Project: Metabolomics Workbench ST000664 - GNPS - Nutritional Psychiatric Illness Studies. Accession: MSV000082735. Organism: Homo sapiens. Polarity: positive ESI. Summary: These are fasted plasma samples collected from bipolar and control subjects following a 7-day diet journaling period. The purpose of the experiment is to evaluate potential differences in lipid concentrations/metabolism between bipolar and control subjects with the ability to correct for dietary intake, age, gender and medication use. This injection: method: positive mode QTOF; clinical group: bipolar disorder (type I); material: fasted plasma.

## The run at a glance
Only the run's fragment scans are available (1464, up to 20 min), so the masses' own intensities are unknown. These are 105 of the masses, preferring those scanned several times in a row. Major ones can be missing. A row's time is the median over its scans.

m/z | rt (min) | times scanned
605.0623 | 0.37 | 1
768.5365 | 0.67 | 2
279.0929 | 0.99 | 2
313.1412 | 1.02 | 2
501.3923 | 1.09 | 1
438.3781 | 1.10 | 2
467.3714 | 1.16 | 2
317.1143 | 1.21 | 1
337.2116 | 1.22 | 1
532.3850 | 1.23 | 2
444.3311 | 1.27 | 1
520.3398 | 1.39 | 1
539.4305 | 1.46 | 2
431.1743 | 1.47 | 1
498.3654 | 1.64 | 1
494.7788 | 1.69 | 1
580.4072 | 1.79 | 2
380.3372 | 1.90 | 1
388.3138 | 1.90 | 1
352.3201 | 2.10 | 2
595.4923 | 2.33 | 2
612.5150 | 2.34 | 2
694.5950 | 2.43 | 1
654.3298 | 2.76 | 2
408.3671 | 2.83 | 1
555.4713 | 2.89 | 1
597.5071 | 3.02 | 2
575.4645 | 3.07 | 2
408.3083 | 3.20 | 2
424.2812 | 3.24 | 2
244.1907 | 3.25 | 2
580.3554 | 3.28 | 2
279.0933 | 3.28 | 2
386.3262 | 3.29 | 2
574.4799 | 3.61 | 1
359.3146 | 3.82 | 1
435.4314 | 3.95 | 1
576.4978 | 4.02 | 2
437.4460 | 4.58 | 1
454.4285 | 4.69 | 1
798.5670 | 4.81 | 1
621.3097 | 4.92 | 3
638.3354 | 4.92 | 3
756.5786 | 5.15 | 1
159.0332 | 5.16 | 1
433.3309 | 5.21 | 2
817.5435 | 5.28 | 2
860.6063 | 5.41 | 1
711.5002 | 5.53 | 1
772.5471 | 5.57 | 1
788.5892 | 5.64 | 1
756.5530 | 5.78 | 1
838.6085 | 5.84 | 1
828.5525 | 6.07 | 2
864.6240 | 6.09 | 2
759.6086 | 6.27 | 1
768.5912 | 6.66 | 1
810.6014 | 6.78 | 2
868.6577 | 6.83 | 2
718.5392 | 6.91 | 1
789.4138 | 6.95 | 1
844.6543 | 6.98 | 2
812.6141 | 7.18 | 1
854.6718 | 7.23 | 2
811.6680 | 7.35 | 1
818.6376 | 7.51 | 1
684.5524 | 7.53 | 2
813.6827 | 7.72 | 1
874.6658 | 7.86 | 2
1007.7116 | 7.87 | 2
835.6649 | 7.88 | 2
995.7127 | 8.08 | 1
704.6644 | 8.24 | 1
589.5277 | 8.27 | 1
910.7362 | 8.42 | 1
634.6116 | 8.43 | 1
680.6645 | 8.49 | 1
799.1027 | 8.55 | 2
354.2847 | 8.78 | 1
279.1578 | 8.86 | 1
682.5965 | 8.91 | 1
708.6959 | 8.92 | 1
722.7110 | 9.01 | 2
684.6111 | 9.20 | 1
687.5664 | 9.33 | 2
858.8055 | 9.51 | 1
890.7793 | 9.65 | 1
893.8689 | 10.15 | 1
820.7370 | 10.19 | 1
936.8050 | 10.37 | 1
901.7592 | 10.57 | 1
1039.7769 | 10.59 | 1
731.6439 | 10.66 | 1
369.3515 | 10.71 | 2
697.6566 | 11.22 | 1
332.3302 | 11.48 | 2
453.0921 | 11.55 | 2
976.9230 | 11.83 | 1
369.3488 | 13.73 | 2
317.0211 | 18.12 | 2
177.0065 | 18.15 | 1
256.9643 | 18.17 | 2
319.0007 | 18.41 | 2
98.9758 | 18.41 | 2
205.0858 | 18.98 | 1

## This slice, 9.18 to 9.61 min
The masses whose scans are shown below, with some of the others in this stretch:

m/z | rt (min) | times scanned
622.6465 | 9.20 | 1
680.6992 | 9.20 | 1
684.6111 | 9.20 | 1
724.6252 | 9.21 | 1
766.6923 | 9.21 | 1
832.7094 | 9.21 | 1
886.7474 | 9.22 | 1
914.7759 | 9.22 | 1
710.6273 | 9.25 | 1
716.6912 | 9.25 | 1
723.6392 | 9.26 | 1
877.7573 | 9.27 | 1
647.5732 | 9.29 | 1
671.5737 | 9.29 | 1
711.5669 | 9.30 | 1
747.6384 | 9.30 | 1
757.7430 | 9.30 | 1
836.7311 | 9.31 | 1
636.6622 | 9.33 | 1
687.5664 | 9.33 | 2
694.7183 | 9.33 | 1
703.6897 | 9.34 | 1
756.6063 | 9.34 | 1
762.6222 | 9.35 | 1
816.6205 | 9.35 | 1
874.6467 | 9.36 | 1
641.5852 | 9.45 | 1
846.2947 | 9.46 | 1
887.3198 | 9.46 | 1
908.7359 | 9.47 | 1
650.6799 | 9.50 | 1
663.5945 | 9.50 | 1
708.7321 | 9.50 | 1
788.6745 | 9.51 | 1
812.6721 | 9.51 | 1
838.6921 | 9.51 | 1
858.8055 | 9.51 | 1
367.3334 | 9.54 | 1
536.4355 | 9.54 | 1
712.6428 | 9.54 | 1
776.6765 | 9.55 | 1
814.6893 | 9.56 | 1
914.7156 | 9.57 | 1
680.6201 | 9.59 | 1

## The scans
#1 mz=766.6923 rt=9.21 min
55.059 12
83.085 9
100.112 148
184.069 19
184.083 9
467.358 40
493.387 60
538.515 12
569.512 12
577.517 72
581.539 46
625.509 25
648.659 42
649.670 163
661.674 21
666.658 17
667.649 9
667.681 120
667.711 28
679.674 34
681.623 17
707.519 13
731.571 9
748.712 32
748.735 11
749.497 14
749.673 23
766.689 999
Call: Best ion formula, uncertain: C47H92NO6+. This scan alone may not settle the call.
Annotated peaks:
  83.085 C6H11+
  184.083 C5H14NO6+
  569.512 C35H69O5+
  577.517 C37H69O4+
  666.658 C46H84NO+
  681.623 C46H81O3+
  749.673 C47H89O6+ (loss of NH3)
  766.689 C47H92NO6+ precursor

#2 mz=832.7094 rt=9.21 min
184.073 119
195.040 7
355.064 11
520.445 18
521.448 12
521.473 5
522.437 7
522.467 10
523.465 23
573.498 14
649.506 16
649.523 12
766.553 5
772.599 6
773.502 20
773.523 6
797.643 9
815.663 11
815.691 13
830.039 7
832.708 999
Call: Lipid: PC O-40:0 (C48H98NO7P, [M+H]+).
Annotated peaks:
  184.073 C5H15NO4P+
  521.473 C30H66O4P+
  522.467 C29H65NO4P+
  649.523 C36H74O7P+
  815.691 C48H96O7P+ (loss of NH3)
  832.708 C48H99NO7P+ precursor

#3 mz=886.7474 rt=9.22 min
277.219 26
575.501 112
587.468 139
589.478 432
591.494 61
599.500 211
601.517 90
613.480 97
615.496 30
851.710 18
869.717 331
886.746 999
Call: Ion formula C55H100NO7+; adduct and structure open. Likely class: Glycerolipids.
Annotated peaks:
  277.219 C18H29O2+
  575.501 C37H67O4+
  587.468 C37H63O5+
  599.500 C39H67O4+
  601.517 C39H69O4+
  613.480 C39H65O5+
  615.496 C39H67O5+
  851.710 C55H95O6+ (loss of H2O + NH3)
  869.717 C55H97O7+ (loss of NH3)
  886.746 C55H100NO7+ precursor

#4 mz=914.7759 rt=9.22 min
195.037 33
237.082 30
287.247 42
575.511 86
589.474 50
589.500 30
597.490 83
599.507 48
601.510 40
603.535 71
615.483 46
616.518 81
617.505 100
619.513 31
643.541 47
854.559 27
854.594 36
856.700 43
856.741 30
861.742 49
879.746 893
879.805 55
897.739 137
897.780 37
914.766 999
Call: Neutral losses: H2O + NH3 to 879.746. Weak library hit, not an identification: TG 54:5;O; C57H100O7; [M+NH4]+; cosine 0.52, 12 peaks.

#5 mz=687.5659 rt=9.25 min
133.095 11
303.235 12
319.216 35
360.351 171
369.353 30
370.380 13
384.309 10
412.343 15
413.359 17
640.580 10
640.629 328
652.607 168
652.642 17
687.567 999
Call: Best ion formula, uncertain: C45H76NaO3+. This ion alone may not settle the call.

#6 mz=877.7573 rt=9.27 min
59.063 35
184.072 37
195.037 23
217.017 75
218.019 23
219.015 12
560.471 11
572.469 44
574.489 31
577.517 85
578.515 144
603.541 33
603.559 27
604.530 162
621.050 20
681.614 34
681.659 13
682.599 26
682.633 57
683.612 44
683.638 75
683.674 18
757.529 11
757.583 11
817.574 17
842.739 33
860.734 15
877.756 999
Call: Ion formula C53H101N2O7+; adduct and structure open. This ion alone may not settle the call.
Annotated peaks:
  560.471 C35H62NO4+
  574.489 C36H64NO4+
  578.515 C36H68NO4+
  603.541 C39H71O4+
  603.559 C36H75O6+
  604.530 C38H70NO4+
  681.614 C41H81N2O5+
  681.659 C47H85O2+
  682.599 C41H80NO6+
  682.633 C42H84NO5+
  683.638 C46H83O3+
  683.674 C47H87O2+
  860.734 C53H98NO7+ (loss of NH3)
  877.756 C53H101N2O7+ precursor

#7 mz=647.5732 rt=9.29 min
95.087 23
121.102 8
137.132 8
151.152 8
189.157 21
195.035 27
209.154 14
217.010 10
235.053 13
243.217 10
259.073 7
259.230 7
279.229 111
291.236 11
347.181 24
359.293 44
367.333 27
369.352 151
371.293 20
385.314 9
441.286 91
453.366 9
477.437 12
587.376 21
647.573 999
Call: Ion formula C45H75O2+; adduct and structure open. This scan alone may not settle the call.

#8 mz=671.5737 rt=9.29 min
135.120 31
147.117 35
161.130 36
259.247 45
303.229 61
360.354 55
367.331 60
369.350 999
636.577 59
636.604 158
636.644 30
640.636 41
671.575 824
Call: Likely the lipid CE 18:2 (C45H76O2, [M+Na]+).
Annotated peaks:
  303.229 C18H32NaO2+
  671.575 C45H76NaO2+ precursor

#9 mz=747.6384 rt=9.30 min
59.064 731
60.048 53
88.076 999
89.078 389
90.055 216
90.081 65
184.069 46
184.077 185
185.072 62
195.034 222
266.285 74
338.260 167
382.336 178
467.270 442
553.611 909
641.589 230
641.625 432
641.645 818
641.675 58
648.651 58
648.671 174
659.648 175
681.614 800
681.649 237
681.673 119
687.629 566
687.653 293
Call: A weak lead: HexCer 36:0;O2, C42H83NO8, [M+NH4]+. This scan alone may not settle the call.
Annotated peaks:
  88.076 C4H10NO+
  90.055 C3H8NO2+
  184.077 C12H10NO+
  185.072 C11H9N2O+
  266.285 C18H36N+
  641.589 C38H77N2O5+
  641.625 C39H81N2O4+
  641.645 C41H85O4+
  681.614 C41H81N2O5+
  687.629 C40H83N2O6+ (loss of C2H4O2)

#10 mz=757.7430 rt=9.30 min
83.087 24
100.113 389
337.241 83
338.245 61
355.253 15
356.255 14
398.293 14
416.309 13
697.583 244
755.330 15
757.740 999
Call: Low-mass fragments fit 100.113 C6H14N+, 83.087 C6H11+.

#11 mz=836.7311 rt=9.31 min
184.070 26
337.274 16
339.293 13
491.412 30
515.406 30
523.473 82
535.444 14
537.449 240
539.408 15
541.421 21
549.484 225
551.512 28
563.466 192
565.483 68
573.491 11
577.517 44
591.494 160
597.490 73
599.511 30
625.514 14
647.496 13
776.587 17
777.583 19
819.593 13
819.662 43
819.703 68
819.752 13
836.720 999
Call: Likely formula C51H94O7 ([M+NH4]+, ion C51H98NO7+). Likely class: Glycerolipids.
Annotated peaks:
  337.274 C21H37O3+
  491.412 C31H55O4+
  523.473 C33H63O4+
  537.449 C33H61O5+
  549.484 C35H65O4+
  563.466 C35H63O5+
  565.483 C35H65O5+
  577.517 C37H69O4+
  819.703 C51H95O7+ (loss of NH3)

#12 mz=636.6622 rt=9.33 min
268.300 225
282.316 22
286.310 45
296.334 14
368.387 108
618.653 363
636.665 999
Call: [M+H]+ of C42H85NO2; a weak lead is N-[(2S,3R)-3-hydroxyoctadecan-2-yl]tetracosanamide, CCCCCCCCCCCCCCCCCCCCCCCC(=O)NC(C)C(O)CCCCCCCCCCCCCCC or something close to it.
Annotated peaks:
  268.300 C18H38N+
  282.316 C19H40N+
  286.310 C18H40NO+
  368.387 C24H50NO+
  618.653 C42H84NO+ (loss of H2O)
  636.665 C42H86NO2+ precursor

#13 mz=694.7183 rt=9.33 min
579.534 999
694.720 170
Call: Likely inorganic or metal-containing ion.

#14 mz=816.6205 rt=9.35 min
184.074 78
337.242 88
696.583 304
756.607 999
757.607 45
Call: Best ion formula, uncertain: C47H88NNaO6P+. This ion alone may not settle the call.

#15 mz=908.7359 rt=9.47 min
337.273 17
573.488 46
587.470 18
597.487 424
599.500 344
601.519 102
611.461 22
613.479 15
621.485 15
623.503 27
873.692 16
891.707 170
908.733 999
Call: Likely formula C57H94O7 ([M+NH4]+, ion C57H98NO7+). Likely class: Glycerolipids.
Annotated peaks:
  573.488 C37H65O4+
  587.470 C37H63O5+
  597.487 C39H65O4+
  599.500 C39H67O4+
  601.519 C39H69O4+
  623.503 C41H67O4+
  891.707 C57H95O7+ (loss of NH3)
  908.733 C57H98NO7+ precursor

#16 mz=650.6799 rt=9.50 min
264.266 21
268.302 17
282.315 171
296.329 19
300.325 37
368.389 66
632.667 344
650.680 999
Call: Likely formula C43H87NO2 ([M+H]+, ion C43H88NO2+). Likely class: Sphingolipids.
Annotated peaks:
  268.302 C18H38N+
  282.315 C19H40N+
  300.325 C19H42NO+
  368.389 C24H50NO+
  632.667 C43H86NO+ (loss of H2O)
  650.680 C43H88NO2+ precursor
Ranked candidates for C43H87NO2 [M+H]+:
  8% CCCCCCCCCCCCCCCCCCCCCCCC(=O)NC(CC)C(O)CCCCCCCCCCCCCCC (in silico)
  7% CCCCCCCCCCCCCCCCCCCCCCCC(=O)NC(C)C(O)CCCCCCCCCCCCCCCC (in silico)
  85% none of these

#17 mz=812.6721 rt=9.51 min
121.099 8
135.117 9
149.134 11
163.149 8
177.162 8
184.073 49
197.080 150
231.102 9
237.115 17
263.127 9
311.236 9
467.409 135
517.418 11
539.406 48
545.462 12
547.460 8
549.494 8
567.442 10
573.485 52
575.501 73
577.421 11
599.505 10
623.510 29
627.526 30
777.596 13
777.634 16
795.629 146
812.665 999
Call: The ion is best explained as C51H90NO6+.
Annotated peaks:
  135.117 C10H15+
  149.134 C11H17+
  163.149 C12H19+
  197.080 C10H13O4+
  231.102 C14H15O3+
  263.127 C15H19O4+
  311.236 C22H31O+
  467.409 C29H55O4+
  539.406 C35H55O4+
  545.462 C35H61O4+
  567.442 C37H59O4+
  573.485 C37H65O4+
  575.501 C37H67O4+
  599.505 C39H67O4+
  623.510 C41H67O4+
  777.634 C51H85O5+ (loss of H2O + NH3)

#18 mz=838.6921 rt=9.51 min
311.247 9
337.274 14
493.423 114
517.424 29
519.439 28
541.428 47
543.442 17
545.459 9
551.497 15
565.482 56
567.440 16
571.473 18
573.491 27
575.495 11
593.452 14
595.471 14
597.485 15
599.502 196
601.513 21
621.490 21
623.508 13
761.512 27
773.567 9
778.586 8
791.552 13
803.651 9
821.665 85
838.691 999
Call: triacylglycerol; TG 50:7; C53H88O6; [M+NH4]+.
Annotated peaks:
  337.274 C21H37O3+
  493.423 C31H57O4+
  517.424 C33H57O4+
  519.439 C33H59O4+
  541.428 C35H57O4+
  543.442 C35H59O4+
  545.459 C35H61O4+
  565.482 C35H65O5+
  567.440 C37H59O4+
  571.473 C37H63O4+
  573.491 C37H65O4+
  595.471 C39H63O4+
  597.485 C39H65O4+
  599.502 C39H67O4+
  621.490 C41H65O4+
  623.508 C41H67O4+
  803.651 C53H87O5+ (loss of H2O + NH3)
  821.665 C53H89O6+ (loss of NH3)
  838.691 C53H92NO6+ precursor

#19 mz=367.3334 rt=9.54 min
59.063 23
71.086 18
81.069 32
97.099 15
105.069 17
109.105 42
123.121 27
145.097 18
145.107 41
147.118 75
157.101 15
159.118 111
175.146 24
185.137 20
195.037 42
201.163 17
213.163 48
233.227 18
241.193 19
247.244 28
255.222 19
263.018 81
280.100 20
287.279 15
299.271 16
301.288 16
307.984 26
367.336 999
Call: Best ion formula, uncertain: C27H43+.

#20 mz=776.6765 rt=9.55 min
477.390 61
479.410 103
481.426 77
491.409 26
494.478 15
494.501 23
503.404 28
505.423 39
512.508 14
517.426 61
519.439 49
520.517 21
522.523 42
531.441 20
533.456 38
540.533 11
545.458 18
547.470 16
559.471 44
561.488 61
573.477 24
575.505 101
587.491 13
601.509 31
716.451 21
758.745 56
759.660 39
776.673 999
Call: Ion formula C48H90NO6+; adduct and structure open. Likely class: Glycerolipids.
Annotated peaks:
  479.410 C30H55O4+
  481.426 C30H57O4+
  491.409 C31H55O4+
  505.423 C32H57O4+
  512.508 C32H66NO3+
  517.426 C33H57O4+
  519.439 C33H59O4+
  522.523 C34H68NO2+
  531.441 C34H59O4+
  533.456 C34H61O4+
  540.533 C34H70NO3+
  545.458 C35H61O4+
  547.470 C35H63O4+
  559.471 C36H63O4+
  561.488 C36H65O4+
  575.505 C37H67O4+
  776.673 C48H90NO6+ precursor

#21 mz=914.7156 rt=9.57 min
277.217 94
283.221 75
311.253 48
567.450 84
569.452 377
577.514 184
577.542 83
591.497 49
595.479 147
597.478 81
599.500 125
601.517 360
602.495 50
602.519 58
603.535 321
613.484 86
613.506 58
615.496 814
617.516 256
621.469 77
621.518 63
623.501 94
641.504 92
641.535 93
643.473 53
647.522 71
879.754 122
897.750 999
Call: Best ion formula, uncertain: C59H96NO6+.
Annotated peaks:
  277.217 C18H29O2+
  599.500 C39H67O4+
  601.517 C39H69O4+
  602.495 C41H64NO2+
  603.535 C39H71O4+
  613.484 C39H65O5+
  615.496 C39H67O5+
  617.516 C39H69O5+
  623.501 C41H67O4+
  641.535 C45H69O2+
  643.473 C43H63O4+
  647.522 C40H71O6+

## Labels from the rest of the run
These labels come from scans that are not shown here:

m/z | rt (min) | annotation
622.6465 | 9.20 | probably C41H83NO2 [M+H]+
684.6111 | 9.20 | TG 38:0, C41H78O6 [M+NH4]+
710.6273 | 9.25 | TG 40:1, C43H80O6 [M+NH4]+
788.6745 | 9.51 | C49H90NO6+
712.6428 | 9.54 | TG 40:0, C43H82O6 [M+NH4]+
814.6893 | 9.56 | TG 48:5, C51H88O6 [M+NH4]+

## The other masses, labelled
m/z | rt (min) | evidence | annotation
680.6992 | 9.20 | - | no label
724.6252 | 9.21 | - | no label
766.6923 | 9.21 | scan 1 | tentatively C47H92NO6+
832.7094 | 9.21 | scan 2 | PC O-40:0, C48H98NO7P [M+H]+
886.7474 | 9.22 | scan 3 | C55H100NO7+
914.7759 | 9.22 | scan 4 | no label
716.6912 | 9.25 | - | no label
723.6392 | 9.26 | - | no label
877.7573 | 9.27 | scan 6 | probably C53H101N2O7+
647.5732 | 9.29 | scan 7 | probably C45H75O2+
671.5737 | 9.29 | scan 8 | likely CE 18:2, C45H76O2 [M+Na]+
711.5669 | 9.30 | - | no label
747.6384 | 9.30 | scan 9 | tentatively HexCer 36:0;O2, C42H83NO8 [M+NH4]+
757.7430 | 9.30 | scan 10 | no label
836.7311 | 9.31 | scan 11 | probably C51H94O7 [M+NH4]+
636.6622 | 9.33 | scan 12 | tentatively N-[(2S,3R)-3-hydroxyoctadecan-2-yl]tetracosanamide or an isomer, C42H85NO2 [M+H]+
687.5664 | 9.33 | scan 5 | tentatively C45H76NaO3+
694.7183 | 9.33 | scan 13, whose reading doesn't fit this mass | no label
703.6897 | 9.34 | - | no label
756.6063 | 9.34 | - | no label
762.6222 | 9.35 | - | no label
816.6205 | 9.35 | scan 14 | tentatively C47H88NNaO6P+
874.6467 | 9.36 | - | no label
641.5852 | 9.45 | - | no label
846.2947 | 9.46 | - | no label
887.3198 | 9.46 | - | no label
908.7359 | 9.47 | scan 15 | probably C57H94O7 [M+NH4]+
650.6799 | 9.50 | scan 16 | probably C43H87NO2 [M+H]+
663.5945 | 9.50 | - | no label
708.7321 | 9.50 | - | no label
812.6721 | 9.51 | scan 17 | C51H90NO6+
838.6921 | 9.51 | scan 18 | TG 50:7, C53H88O6 [M+NH4]+
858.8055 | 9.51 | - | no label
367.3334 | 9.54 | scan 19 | tentatively C27H43+
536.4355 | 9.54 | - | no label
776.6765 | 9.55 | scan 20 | C48H90NO6+
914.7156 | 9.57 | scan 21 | tentatively C59H96NO6+
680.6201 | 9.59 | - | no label